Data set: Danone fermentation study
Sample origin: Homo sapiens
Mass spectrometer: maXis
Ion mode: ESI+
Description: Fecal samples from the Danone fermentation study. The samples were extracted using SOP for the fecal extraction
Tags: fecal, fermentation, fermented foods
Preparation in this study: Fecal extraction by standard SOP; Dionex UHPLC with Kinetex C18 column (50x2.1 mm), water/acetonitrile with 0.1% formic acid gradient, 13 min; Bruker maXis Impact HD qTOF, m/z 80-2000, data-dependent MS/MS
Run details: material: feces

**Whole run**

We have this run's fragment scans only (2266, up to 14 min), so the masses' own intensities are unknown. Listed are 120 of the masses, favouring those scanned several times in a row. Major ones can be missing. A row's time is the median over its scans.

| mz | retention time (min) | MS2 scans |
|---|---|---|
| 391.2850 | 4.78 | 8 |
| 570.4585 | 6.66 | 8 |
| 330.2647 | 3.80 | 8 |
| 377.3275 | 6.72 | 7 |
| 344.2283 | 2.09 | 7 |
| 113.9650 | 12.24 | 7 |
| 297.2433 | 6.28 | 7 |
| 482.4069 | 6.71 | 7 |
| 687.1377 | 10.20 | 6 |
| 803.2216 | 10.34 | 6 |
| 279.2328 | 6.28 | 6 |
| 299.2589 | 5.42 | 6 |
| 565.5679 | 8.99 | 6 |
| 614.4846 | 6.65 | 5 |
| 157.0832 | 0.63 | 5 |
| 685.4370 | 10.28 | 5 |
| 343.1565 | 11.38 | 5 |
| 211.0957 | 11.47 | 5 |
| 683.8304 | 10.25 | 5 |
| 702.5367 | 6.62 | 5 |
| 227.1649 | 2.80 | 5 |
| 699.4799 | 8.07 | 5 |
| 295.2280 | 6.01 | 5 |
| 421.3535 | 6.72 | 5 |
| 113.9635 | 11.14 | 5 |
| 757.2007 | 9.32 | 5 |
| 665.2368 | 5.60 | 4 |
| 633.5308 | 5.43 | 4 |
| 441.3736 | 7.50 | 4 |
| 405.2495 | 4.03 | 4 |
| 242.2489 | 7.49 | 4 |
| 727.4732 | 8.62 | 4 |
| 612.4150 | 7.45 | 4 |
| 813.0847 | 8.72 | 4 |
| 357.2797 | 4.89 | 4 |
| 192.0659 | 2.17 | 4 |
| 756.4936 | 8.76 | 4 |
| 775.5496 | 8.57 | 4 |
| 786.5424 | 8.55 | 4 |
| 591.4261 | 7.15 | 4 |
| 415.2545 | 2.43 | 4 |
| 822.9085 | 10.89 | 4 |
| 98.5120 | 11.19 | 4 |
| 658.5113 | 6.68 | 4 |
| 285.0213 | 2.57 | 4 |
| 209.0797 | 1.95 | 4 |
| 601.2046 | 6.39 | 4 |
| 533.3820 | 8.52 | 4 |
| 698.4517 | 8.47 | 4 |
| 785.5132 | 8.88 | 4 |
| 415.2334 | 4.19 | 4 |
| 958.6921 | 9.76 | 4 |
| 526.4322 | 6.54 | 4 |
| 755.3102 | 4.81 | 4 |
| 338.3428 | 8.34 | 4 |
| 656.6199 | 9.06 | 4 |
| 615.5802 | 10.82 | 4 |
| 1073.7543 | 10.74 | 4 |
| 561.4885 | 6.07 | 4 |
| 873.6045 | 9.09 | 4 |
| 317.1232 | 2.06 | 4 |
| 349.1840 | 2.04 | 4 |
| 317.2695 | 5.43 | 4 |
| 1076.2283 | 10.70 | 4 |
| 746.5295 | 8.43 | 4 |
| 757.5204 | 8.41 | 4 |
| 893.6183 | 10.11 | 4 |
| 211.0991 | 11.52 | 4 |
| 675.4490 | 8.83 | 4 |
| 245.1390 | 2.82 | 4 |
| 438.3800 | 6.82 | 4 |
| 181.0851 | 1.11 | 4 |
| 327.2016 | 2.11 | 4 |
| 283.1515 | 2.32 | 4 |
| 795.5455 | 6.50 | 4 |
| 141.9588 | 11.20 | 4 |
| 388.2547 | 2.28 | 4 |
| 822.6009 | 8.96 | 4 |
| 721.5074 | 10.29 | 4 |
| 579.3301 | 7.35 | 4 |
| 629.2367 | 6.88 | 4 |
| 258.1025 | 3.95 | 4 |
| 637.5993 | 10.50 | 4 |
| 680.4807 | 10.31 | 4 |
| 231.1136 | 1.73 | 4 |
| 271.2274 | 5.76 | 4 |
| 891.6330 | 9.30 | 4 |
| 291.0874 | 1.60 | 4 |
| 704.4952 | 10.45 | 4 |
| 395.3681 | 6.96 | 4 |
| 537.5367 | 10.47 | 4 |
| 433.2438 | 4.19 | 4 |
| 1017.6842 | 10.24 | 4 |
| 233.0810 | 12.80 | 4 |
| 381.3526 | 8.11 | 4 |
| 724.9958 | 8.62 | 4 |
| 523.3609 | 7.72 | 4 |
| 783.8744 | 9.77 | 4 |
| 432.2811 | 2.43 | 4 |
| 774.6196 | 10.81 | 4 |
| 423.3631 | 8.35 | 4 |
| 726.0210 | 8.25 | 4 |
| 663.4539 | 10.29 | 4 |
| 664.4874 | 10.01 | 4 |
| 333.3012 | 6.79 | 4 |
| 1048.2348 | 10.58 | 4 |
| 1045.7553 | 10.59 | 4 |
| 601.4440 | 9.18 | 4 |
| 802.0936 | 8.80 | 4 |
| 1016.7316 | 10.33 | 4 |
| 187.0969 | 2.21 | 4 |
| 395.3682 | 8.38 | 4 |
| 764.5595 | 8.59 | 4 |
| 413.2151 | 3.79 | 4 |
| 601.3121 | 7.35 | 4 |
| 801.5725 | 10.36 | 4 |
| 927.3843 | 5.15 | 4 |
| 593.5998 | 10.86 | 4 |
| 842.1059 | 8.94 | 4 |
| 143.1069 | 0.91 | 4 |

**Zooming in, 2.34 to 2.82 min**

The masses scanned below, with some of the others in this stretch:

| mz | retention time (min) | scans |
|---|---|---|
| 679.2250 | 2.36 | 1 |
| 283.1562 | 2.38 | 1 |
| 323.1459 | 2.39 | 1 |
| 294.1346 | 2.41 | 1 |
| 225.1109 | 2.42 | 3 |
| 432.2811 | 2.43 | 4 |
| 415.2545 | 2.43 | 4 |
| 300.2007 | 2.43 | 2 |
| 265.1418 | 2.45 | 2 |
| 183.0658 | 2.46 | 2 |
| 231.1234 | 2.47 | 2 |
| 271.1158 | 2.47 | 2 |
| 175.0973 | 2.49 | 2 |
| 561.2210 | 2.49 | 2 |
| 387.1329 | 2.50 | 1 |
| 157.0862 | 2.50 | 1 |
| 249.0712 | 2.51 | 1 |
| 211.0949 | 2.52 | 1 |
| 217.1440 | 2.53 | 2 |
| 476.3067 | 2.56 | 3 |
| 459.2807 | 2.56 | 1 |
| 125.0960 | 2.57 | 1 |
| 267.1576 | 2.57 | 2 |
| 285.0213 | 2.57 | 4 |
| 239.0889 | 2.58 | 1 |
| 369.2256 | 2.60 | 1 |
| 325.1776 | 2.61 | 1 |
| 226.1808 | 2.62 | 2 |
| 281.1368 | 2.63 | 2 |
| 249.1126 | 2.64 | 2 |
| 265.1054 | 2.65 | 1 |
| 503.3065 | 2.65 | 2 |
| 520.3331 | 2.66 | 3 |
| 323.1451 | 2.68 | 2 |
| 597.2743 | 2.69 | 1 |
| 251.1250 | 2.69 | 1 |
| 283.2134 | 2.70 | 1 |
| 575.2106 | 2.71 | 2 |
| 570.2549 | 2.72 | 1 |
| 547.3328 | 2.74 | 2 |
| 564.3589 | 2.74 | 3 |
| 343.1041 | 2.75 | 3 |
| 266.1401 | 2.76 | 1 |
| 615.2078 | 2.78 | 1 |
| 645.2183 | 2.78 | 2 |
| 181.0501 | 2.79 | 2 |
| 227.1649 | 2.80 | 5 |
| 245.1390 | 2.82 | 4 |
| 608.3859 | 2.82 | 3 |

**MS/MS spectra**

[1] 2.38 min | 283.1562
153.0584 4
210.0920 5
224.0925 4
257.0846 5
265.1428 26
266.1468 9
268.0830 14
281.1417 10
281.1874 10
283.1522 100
Best ion formula, uncertain: C15H23O5+. A better scan would help confirm this.

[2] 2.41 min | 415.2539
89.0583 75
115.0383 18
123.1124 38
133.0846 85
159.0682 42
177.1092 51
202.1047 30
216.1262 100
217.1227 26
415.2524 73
The ion is C18H39O10+. Some main peaks are unassigned, so the spectrum may be mixed.

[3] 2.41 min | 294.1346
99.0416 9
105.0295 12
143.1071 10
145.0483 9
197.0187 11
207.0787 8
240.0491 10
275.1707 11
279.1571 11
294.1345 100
Best ion formula, uncertain: C15H20NO5+. A better scan would help confirm this.

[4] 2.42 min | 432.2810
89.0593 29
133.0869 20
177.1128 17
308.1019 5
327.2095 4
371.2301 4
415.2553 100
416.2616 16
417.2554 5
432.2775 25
Likely Nonaethylene glycol, OCCOCCOCCOCCOCCOCCOCCOCCOCCO (C18H38O10, [M+NH4]+). Class: Organooxygen compounds.
Possible structures for C18H38O10 [M+NH4]+ (probability):
- Nonaethylene glycol, OCCOCCOCCOCCOCCOCCOCCOCCOCCO (0.83)
- other (0.17)
Fragment ions:
- 432.2775 = precursor
- 415.2553 = C18H39O10+ (loss of NH3)
- 371.2301 = C16H35O9+ (piece *OCCOCCOCCOCCOCCOCCOCCOCCO)
- 177.1128 = C8H17O4+ (piece *CCOCCOCCOCCO)
- 133.0869 = C6H13O3+ (piece *CCOCCOCCO)
- 89.0593 = C4H9O2+ (piece *CCOCCO)

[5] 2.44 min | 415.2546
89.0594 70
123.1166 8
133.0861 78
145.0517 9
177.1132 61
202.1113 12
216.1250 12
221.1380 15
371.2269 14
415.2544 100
Comes out with scan 4, and the two masses fit one molecule, C18H38O10, as [M+NH4]+ there and [M+H]+ here. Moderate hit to Nonaethylene glycol, OCCOCCOCCOCCOCCOCCOCCOCCOCCO; C18H38O10 as [M+H]+. The formula is firmer than the structure. (Organooxygen compounds).
Fragment ions:
- 415.2544 = precursor
- 371.2269 = C16H35O9+ (loss of C2H4O)
- 221.1380 = C10H21O5+
- 177.1132 = C8H17O4+
- 133.0861 = C6H13O3+
- 89.0594 = C4H9O2+

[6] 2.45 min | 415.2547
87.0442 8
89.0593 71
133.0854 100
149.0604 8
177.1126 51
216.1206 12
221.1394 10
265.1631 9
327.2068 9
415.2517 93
Appears at about the same time as scan 4, and the two masses fit one molecule, C18H38O10, as [M+NH4]+ there and [M+H]+ here. Formula C18H38O10, ion [M+H]+. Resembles Nonaethylene glycol (OCCOCCOCCOCCOCCOCCOCCOCCOCCO) but not peak for peak; possibly an isomer. Class: Organic oxygen compounds > Organooxygen compounds.
Fragment ions:
- 415.2517 = precursor
- 265.1631 = C12H25O6+
- 221.1394 = C10H21O5+
- 177.1126 = C8H17O4+
- 133.0854 = C6H13O3+
- 89.0593 = C4H9O2+
- 87.0442 = C4H7O2+

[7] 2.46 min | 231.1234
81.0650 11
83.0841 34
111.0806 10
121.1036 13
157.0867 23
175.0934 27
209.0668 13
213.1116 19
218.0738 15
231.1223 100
Best ion formula, uncertain: C11H19O5+.

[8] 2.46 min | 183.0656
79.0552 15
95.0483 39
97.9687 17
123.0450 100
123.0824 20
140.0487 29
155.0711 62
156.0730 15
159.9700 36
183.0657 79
Tentatively Syringaldehyde, COc1cc(C=O)cc(OC)c1O or a related isomer (C9H10O4, [M+H]+). Class: Phenols.
Possible structures for C9H10O4 [M+H]+ (probability):
- Syringaldehyde, COc1cc(C=O)cc(OC)c1O (0.26)
- 3,4-Dimethoxy-5-hydroxybenzaldehyde, COc1cc(C=O)cc(O)c1OC (0.08)
- other (0.66)
Fragment ions:
- 183.0657 = precursor
- 155.0711 = C8H11O3+ (loss of CO)
- 123.0450 = C7H7O2+ (loss of C2H4O2)
- 95.0483 = C6H7O+ (loss of C3H4O3)
- 79.0552 = C6H7+

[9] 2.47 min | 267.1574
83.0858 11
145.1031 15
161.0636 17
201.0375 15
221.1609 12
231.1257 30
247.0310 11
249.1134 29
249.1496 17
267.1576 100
Best ion formula, uncertain: C15H23O4+. A better scan would help confirm this.

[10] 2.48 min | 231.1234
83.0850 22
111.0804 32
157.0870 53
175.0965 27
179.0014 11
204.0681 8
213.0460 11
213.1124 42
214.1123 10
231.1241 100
The ion is C11H19O5+.
Fragment ions:
- 231.1241 = precursor
- 213.1124 = C11H17O4+ (loss of H2O)
- 175.0965 = C8H15O4+ (loss of C3H4O)
- 157.0870 = C8H13O3+ (loss of C3H6O2)
- 111.0804 = C7H11O+
- 83.0850 = C6H11+

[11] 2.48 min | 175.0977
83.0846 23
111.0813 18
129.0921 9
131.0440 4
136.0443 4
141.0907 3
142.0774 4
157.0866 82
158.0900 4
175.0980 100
Suberic acid, C8H14O4, [M+H]+, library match (level 2). SMILES O=C(O)CCCCCCC(=O)O Stereochemistry is not determined. Compound class: Fatty Acyls.
Fragment ions:
- 175.0980 = precursor
- 157.0866 = C8H13O3+ (loss of H2O)
- 111.0813 = C7H11O+ (loss of CH2O2 + H2O)
- 83.0846 = C6H11+ (loss of C2H4O4)

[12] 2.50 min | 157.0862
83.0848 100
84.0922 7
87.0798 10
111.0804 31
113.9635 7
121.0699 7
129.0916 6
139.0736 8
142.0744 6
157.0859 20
Elutes with scan 11, and together they fit one molecule, C8H14O4, as [M+H]+ there and [M+H-H2O]+ here. So this ion is probably C8H13O3+.
Possible structures (probability):
- 3,3,5-trimethyloxane-2,6-dione, CC1CC(C)(C)C(=O)OC1=O as [M+H]+ (0.17)
- 3-methyl-4-propan-2-yloxolane-2,5-dione, CC(C)C1C(=O)OC(=O)C1C as [M+H]+ (0.04)
- Suberic acid, O=C(O)CCCCCCC(=O)O as [M+H-H2O]+ (0.04)
- other (0.75)
Fragment ions:
- 157.0859 = precursor
- 129.0916 = C7H13O2+ (loss of CO)
- 111.0804 = C7H11O+ (loss of CH2O2)
- 87.0798 = C5H11O+ (loss of C3H2O2)
- 83.0848 = C6H11+ (loss of C2H2O3)

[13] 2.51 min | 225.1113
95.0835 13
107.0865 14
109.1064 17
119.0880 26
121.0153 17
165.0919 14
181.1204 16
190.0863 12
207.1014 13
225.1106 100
The ion is C12H17O4+. A better scan would help confirm this.

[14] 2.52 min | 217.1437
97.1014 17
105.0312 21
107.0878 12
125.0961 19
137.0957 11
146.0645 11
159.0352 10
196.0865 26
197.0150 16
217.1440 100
The ion is C11H21O4+. A better scan would help confirm this.

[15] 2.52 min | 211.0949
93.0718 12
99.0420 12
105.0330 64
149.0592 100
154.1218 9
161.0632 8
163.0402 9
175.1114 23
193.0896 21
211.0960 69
Best ion formula, uncertain: C9H16NaO4+. A better scan would help confirm this.

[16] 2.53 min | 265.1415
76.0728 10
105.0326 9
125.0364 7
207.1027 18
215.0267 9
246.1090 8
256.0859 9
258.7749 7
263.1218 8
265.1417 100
Best ion formula, uncertain: C13H22NaO4+.

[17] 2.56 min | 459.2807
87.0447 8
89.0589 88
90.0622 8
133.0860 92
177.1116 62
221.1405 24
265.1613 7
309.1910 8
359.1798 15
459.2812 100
Best structure, with high confidence: decaethylene glycol, OCCOCCOCCOCCOCCOCCOCCOCCOCCOCCO (C20H42O11, [M+H]+). Class: Organooxygen compounds.
Possible structures for C20H42O11 [M+H]+ (probability):
- decaethylene glycol, OCCOCCOCCOCCOCCOCCOCCOCCOCCOCCO (0.91)
- other (0.09)
Fragment ions:
- 459.2812 = precursor
- 309.1910 = C14H29O7+ (piece *CCOCCOCCOCCOCCOCCOCCO)
- 177.1116 = C8H17O4+ (piece *CCOCCOCCOCCO)
- 133.0860 = C6H13O3+ (piece *CCOCCOCCO)
- 89.0589 = C4H9O2+ (piece *CCOCCO)
- 87.0447 = C4H7O2+

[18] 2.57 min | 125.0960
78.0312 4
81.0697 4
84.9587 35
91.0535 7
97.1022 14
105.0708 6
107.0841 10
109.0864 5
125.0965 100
Best ion formula, uncertain: C8H13O+. A better scan would help confirm this.

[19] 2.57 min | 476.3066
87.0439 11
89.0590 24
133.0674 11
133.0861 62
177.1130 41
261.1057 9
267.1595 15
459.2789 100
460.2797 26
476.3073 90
Appears at about the same time as scan 17, and together they fit one molecule, C20H42O11, as [M+H]+ there and [M+NH4]+ here. Likely decaethylene glycol, OCCOCCOCCOCCOCCOCCOCCOCCOCCOCCO (C20H42O11, [M+NH4]+).
Possible structures for C20H42O11 [M+NH4]+ (probability):
- decaethylene glycol, OCCOCCOCCOCCOCCOCCOCCOCCOCCOCCO (0.83)
- other (0.17)
Fragment ions:
- 476.3073 = precursor
- 459.2789 = C20H43O11+ (loss of NH3)
- 177.1130 = C8H17O4+ (piece *CCOCCOCCOCCO)
- 133.0861 = C6H13O3+ (piece *CCOCCOCCO)
- 89.0590 = C4H9O2+ (piece *CCOCCO)
- 87.0439 = C4H7O2+

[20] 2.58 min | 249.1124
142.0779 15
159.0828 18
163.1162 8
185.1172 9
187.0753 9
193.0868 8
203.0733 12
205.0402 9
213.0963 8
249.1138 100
Best ion formula, uncertain: C14H17O4+.

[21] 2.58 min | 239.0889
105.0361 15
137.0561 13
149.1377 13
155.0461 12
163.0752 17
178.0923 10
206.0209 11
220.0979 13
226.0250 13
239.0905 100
Best ion formula, uncertain: C10H16NaO5+. Another ion of the same compound would help confirm this.

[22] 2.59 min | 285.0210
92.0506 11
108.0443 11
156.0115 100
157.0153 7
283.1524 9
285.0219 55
Likely Sulfachloropyridazine, Nc1ccc(S(=O)(=O)Nc2ccc(Cl)nn2)cc1 (C10H9ClN4O2S, [M+H]+). Class: Benzene and substituted derivatives.
Possible structures for C10H9ClN4O2S [M+H]+ (probability):
- Sulfachloropyridazine, Nc1ccc(S(=O)(=O)Nc2ccc(Cl)nn2)cc1 (0.89)
- Sulfaclozine, Nc1ccc(S(=O)(=O)Nc2cncc(Cl)n2)cc1 (0.04)
- other (0.07)
Fragment ions:
- 285.0219 = precursor
- 156.0115 = C6H6NO2S+ (piece *S(=O)(=O)c1ccc(N)cc1)
- 108.0443 = C6H6NO+
- 92.0506 = C6H6N+ (piece *c1ccc(N)cc1)

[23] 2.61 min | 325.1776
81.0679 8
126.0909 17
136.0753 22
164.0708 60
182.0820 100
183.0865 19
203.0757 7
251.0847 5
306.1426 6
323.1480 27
Best ion formula, uncertain: C16H25N2O5+. A better scan would help confirm this.
Fragment ions:
- 182.0820 = C9H12NO3+
- 164.0708 = C9H10NO2+
- 136.0753 = C8H10NO+
- 126.0909 = C7H12NO+

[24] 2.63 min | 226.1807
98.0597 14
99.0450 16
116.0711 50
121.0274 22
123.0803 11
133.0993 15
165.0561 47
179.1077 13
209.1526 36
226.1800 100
Likely formula C13H23NO2 ([M+H]+, ion C13H24NO2+).

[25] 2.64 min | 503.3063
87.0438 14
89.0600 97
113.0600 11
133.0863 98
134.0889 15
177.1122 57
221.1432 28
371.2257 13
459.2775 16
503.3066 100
Level 3: C22H46O12 | [M+H]+ | undecaethylene glycol or isomer | OCCOCCOCCOCCOCCOCCOCCOCCOCCOCCOCCO. Compound class: Organic oxygen compounds / Organooxygen compounds.
Fragment ions:
- 503.3066 = precursor
- 177.1122 = C8H17O4+
- 133.0863 = C6H13O3+
- 89.0600 = C4H9O2+
- 87.0438 = C4H7O2+

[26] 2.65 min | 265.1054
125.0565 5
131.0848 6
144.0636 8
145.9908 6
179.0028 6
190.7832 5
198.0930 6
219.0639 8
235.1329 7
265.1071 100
Best ion formula, uncertain: C14H17O5+. A better scan would help confirm this.

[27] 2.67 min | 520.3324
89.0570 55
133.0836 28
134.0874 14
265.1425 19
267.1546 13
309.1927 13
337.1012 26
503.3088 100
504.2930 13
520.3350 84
Comes out with scan 25, and the two masses fit one molecule, C22H46O12, as [M+H]+ there and [M+NH4]+ here. The ion is then C22H50NO12+.

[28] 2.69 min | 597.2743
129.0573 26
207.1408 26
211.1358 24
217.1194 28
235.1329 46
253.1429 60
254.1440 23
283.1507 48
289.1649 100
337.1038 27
Likely formula C26H44O15 ([M+H]+, ion C26H45O15+).
Fragment ions:
- 289.1649 = C14H25O6+
- 283.1507 = C22H19+
- 253.1429 = C14H21O4+
- 235.1329 = C14H19O3+

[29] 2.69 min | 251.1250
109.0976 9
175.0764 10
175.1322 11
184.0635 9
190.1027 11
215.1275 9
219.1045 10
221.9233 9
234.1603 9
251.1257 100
Best ion formula, uncertain: C12H20NaO4+. A better scan would help confirm this.

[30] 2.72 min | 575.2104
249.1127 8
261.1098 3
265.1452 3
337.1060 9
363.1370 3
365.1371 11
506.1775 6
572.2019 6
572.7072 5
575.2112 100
Best ion formula, uncertain: C27H36NaO12+.
Fragment ions:
- 575.2112 = precursor
- 365.1371 = C20H22NaO5+
- 337.1060 = C18H18NaO5+
- 265.1452 = C15H21O4+
- 261.1098 = C13H18NaO4+
- 249.1127 = C14H17O4+

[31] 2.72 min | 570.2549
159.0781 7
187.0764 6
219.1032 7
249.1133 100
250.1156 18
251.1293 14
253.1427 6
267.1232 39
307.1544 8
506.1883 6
Tentatively Lyoniside, COc1cc(C2c3c(cc(OC)c(O)c3OC)CC(CO)C2COC2OCC(O)C(O)C2O)cc(OC)c1O or a related isomer (C27H36O12, [M+NH4]+).
Fragment ions:
- 307.1544 = C17H23O5+
- 267.1232 = C14H19O5+
- 253.1427 = C14H21O4+
- 251.1293 = C14H19O4+
- 249.1133 = C14H17O4+
- 219.1032 = C13H15O3+
- 187.0764 = C12H11O2+

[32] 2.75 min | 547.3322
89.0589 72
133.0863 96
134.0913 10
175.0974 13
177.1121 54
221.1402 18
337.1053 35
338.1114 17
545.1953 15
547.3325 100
[M+H]+ of C24H50O13; best candidate, uncertain: dodecaethylene glycol, OCCOCCOCCOCCOCCOCCOCCOCCOCCOCCOCCOCCO. Class: Organooxygen compounds.
Possible structures for C24H50O13 [M+H]+ (probability):
- dodecaethylene glycol, OCCOCCOCCOCCOCCOCCOCCOCCOCCOCCOCCOCCO (0.57)
- other (0.43)
Fragment ions:
- 547.3325 = precursor
- 221.1402 = C10H21O5+
- 177.1121 = C8H17O4+
- 175.0974 = C8H15O4+
- 133.0863 = C6H13O3+
- 89.0589 = C4H9O2+

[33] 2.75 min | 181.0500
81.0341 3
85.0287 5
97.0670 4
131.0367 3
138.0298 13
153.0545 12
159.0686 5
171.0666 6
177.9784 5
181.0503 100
Likely formula C9H8O4 ([M+H]+, ion C9H9O4+).

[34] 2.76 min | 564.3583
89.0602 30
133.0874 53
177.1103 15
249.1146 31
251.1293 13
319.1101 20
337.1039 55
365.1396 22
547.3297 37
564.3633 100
Elutes with scan 32, and together they fit one molecule, C24H50O13, as [M+H]+ there and [M+NH4]+ here. So this ion is probably C24H54NO13+.
Fragment ions:
- 564.3633 = precursor
- 547.3297 = C24H51O13+ (loss of NH3)
- 251.1293 = C14H19O4+
- 133.0874 = C6H13O3+
- 89.0602 = C4H9O2+

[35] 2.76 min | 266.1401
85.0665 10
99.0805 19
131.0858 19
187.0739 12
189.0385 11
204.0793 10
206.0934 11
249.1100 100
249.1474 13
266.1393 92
The ion is C14H20NO4+. A better scan would help confirm this.

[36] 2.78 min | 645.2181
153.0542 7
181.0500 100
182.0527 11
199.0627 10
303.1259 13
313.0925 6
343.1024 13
Best ion formula, uncertain: C32H37O14+.
Fragment ions:
- 343.1024 = C15H19O9+
- 313.0925 = C14H17O8+
- 181.0500 = C9H9O4+
- 153.0542 = C8H9O3+

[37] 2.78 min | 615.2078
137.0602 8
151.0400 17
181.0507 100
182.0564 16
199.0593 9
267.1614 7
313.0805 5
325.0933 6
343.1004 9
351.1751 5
Likely formula C31H34O13 ([M+H]+, ion C31H35O13+). Class: Tannins.
Fragment ions:
- 351.1751 = C26H23O+
- 343.1004 = C15H19O9+
- 325.0933 = C15H17O8+
- 267.1614 = C15H23O4+
- 199.0593 = C9H11O5+
- 181.0507 = C9H9O4+
- 151.0400 = C8H7O3+
- 137.0602 = C8H9O2+

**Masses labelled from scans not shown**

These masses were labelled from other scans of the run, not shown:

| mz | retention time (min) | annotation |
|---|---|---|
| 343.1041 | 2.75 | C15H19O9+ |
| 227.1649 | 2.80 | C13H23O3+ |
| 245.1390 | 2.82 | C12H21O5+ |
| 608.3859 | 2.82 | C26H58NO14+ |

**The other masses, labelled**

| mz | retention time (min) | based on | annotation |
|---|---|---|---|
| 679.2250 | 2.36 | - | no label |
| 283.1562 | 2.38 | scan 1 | tentatively C15H23O5+ |
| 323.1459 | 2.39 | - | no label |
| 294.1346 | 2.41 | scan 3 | tentatively C15H20NO5+ |
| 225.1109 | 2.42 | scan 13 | probably C12H17O4+ |
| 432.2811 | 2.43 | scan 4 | likely Nonaethylene glycol, C18H38O10 [M+NH4]+, usually a lab contaminant |
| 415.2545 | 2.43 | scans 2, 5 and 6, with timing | probably [M+H]+ of the molecule that gives 432.2811 (likely Nonaethylene glycol), usually a lab contaminant |
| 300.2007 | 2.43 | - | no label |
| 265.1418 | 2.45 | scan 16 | tentatively C13H22NaO4+ |
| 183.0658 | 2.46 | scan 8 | tentatively Syringaldehyde or an isomer, C9H10O4 [M+H]+ |
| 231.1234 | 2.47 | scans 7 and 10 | tentatively C11H19O5+ |
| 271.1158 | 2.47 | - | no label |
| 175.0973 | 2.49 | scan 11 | putatively Suberic acid, C8H14O4 [M+H]+ |
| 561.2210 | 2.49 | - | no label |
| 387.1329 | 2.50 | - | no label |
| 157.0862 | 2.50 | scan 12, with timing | probably [M+H-H2O]+ of the molecule that gives 175.0973 (putatively Suberic acid) |
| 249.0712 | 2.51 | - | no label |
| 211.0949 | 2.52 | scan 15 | tentatively C9H16NaO4+ |
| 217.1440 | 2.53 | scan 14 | probably C11H21O4+ |
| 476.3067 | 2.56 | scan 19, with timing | probably [M+NH4]+ of the molecule that gives 459.2807 (decaethylene glycol), usually a lab contaminant |
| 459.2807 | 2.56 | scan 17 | decaethylene glycol, C20H42O11 [M+H]+, usually a lab contaminant |
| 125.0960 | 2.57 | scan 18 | tentatively C8H13O+ |
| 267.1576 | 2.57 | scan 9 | tentatively C15H23O4+ |
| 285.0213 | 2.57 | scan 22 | likely Sulfachloropyridazine, C10H9ClN4O2S [M+H]+, often an added standard |
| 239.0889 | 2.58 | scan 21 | tentatively C10H16NaO5+ |
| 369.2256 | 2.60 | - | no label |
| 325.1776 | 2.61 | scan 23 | tentatively C16H25N2O5+ |
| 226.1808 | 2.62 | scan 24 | probably C13H23NO2 [M+H]+ |
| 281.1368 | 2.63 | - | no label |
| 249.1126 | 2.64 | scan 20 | tentatively C14H17O4+ |
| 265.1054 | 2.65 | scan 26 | tentatively C14H17O5+ |
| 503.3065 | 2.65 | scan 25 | tentatively undecaethylene glycol or an isomer, C22H46O12 [M+H]+, usually a lab contaminant |
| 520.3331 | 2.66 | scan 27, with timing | probably [M+NH4]+ of the molecule that gives 503.3065 (tentatively undecaethylene glycol or an isomer), usually a lab contaminant |
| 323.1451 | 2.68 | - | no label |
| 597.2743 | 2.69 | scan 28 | probably C26H44O15 [M+H]+ |
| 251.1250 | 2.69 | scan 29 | tentatively C12H20NaO4+ |
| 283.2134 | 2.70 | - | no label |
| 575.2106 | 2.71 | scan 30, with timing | probably [M+Na]+ of the molecule that gives 570.2549 (tentatively Lyoniside or an isomer) |
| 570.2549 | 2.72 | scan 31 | tentatively Lyoniside or an isomer, C27H36O12 [M+NH4]+ |
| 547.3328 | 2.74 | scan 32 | tentatively dodecaethylene glycol, C24H50O13 [M+H]+, usually a lab contaminant |
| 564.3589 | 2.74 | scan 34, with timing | probably [M+NH4]+ of the molecule that gives 547.3328 (tentatively dodecaethylene glycol), usually a lab contaminant |
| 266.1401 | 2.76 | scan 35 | probably C14H20NO4+ |
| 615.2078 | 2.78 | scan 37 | probably C31H34O13 [M+H]+ |
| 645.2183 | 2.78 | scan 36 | tentatively C32H37O14+ |
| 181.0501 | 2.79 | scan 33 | probably C9H8O4 [M+H]+ |

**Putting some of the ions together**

- At 2.43 min, 2 masses probably come from one molecule, likely Nonaethylene glycol (C18H38O10), usually a lab contaminant: 432.2811 [M+NH4]+ and 415.2545 [M+H]+.
- At 2.49 min, 2 masses probably come from one molecule, putatively Suberic acid (C8H14O4): 175.0973 [M+H]+ and 157.0862 [M+H-H2O]+.
- At 2.56 min, 2 masses probably come from one molecule, decaethylene glycol (C20H42O11), usually a lab contaminant: 459.2807 [M+H]+ and 476.3067 [M+NH4]+.
- At 2.65 min, 2 masses probably come from one molecule, tentatively undecaethylene glycol or an isomer (C22H46O12), usually a lab contaminant: 503.3065 [M+H]+ and 520.3331 [M+NH4]+.
- At 2.72 min, 2 masses probably come from one molecule, tentatively Lyoniside or an isomer (C27H36O12): 570.2549 [M+NH4]+ and 575.2106 [M+Na]+.
- At 2.74 min, 2 masses probably come from one molecule, tentatively dodecaethylene glycol (C24H50O13), usually a lab contaminant: 547.3328 [M+H]+ and 564.3589 [M+NH4]+.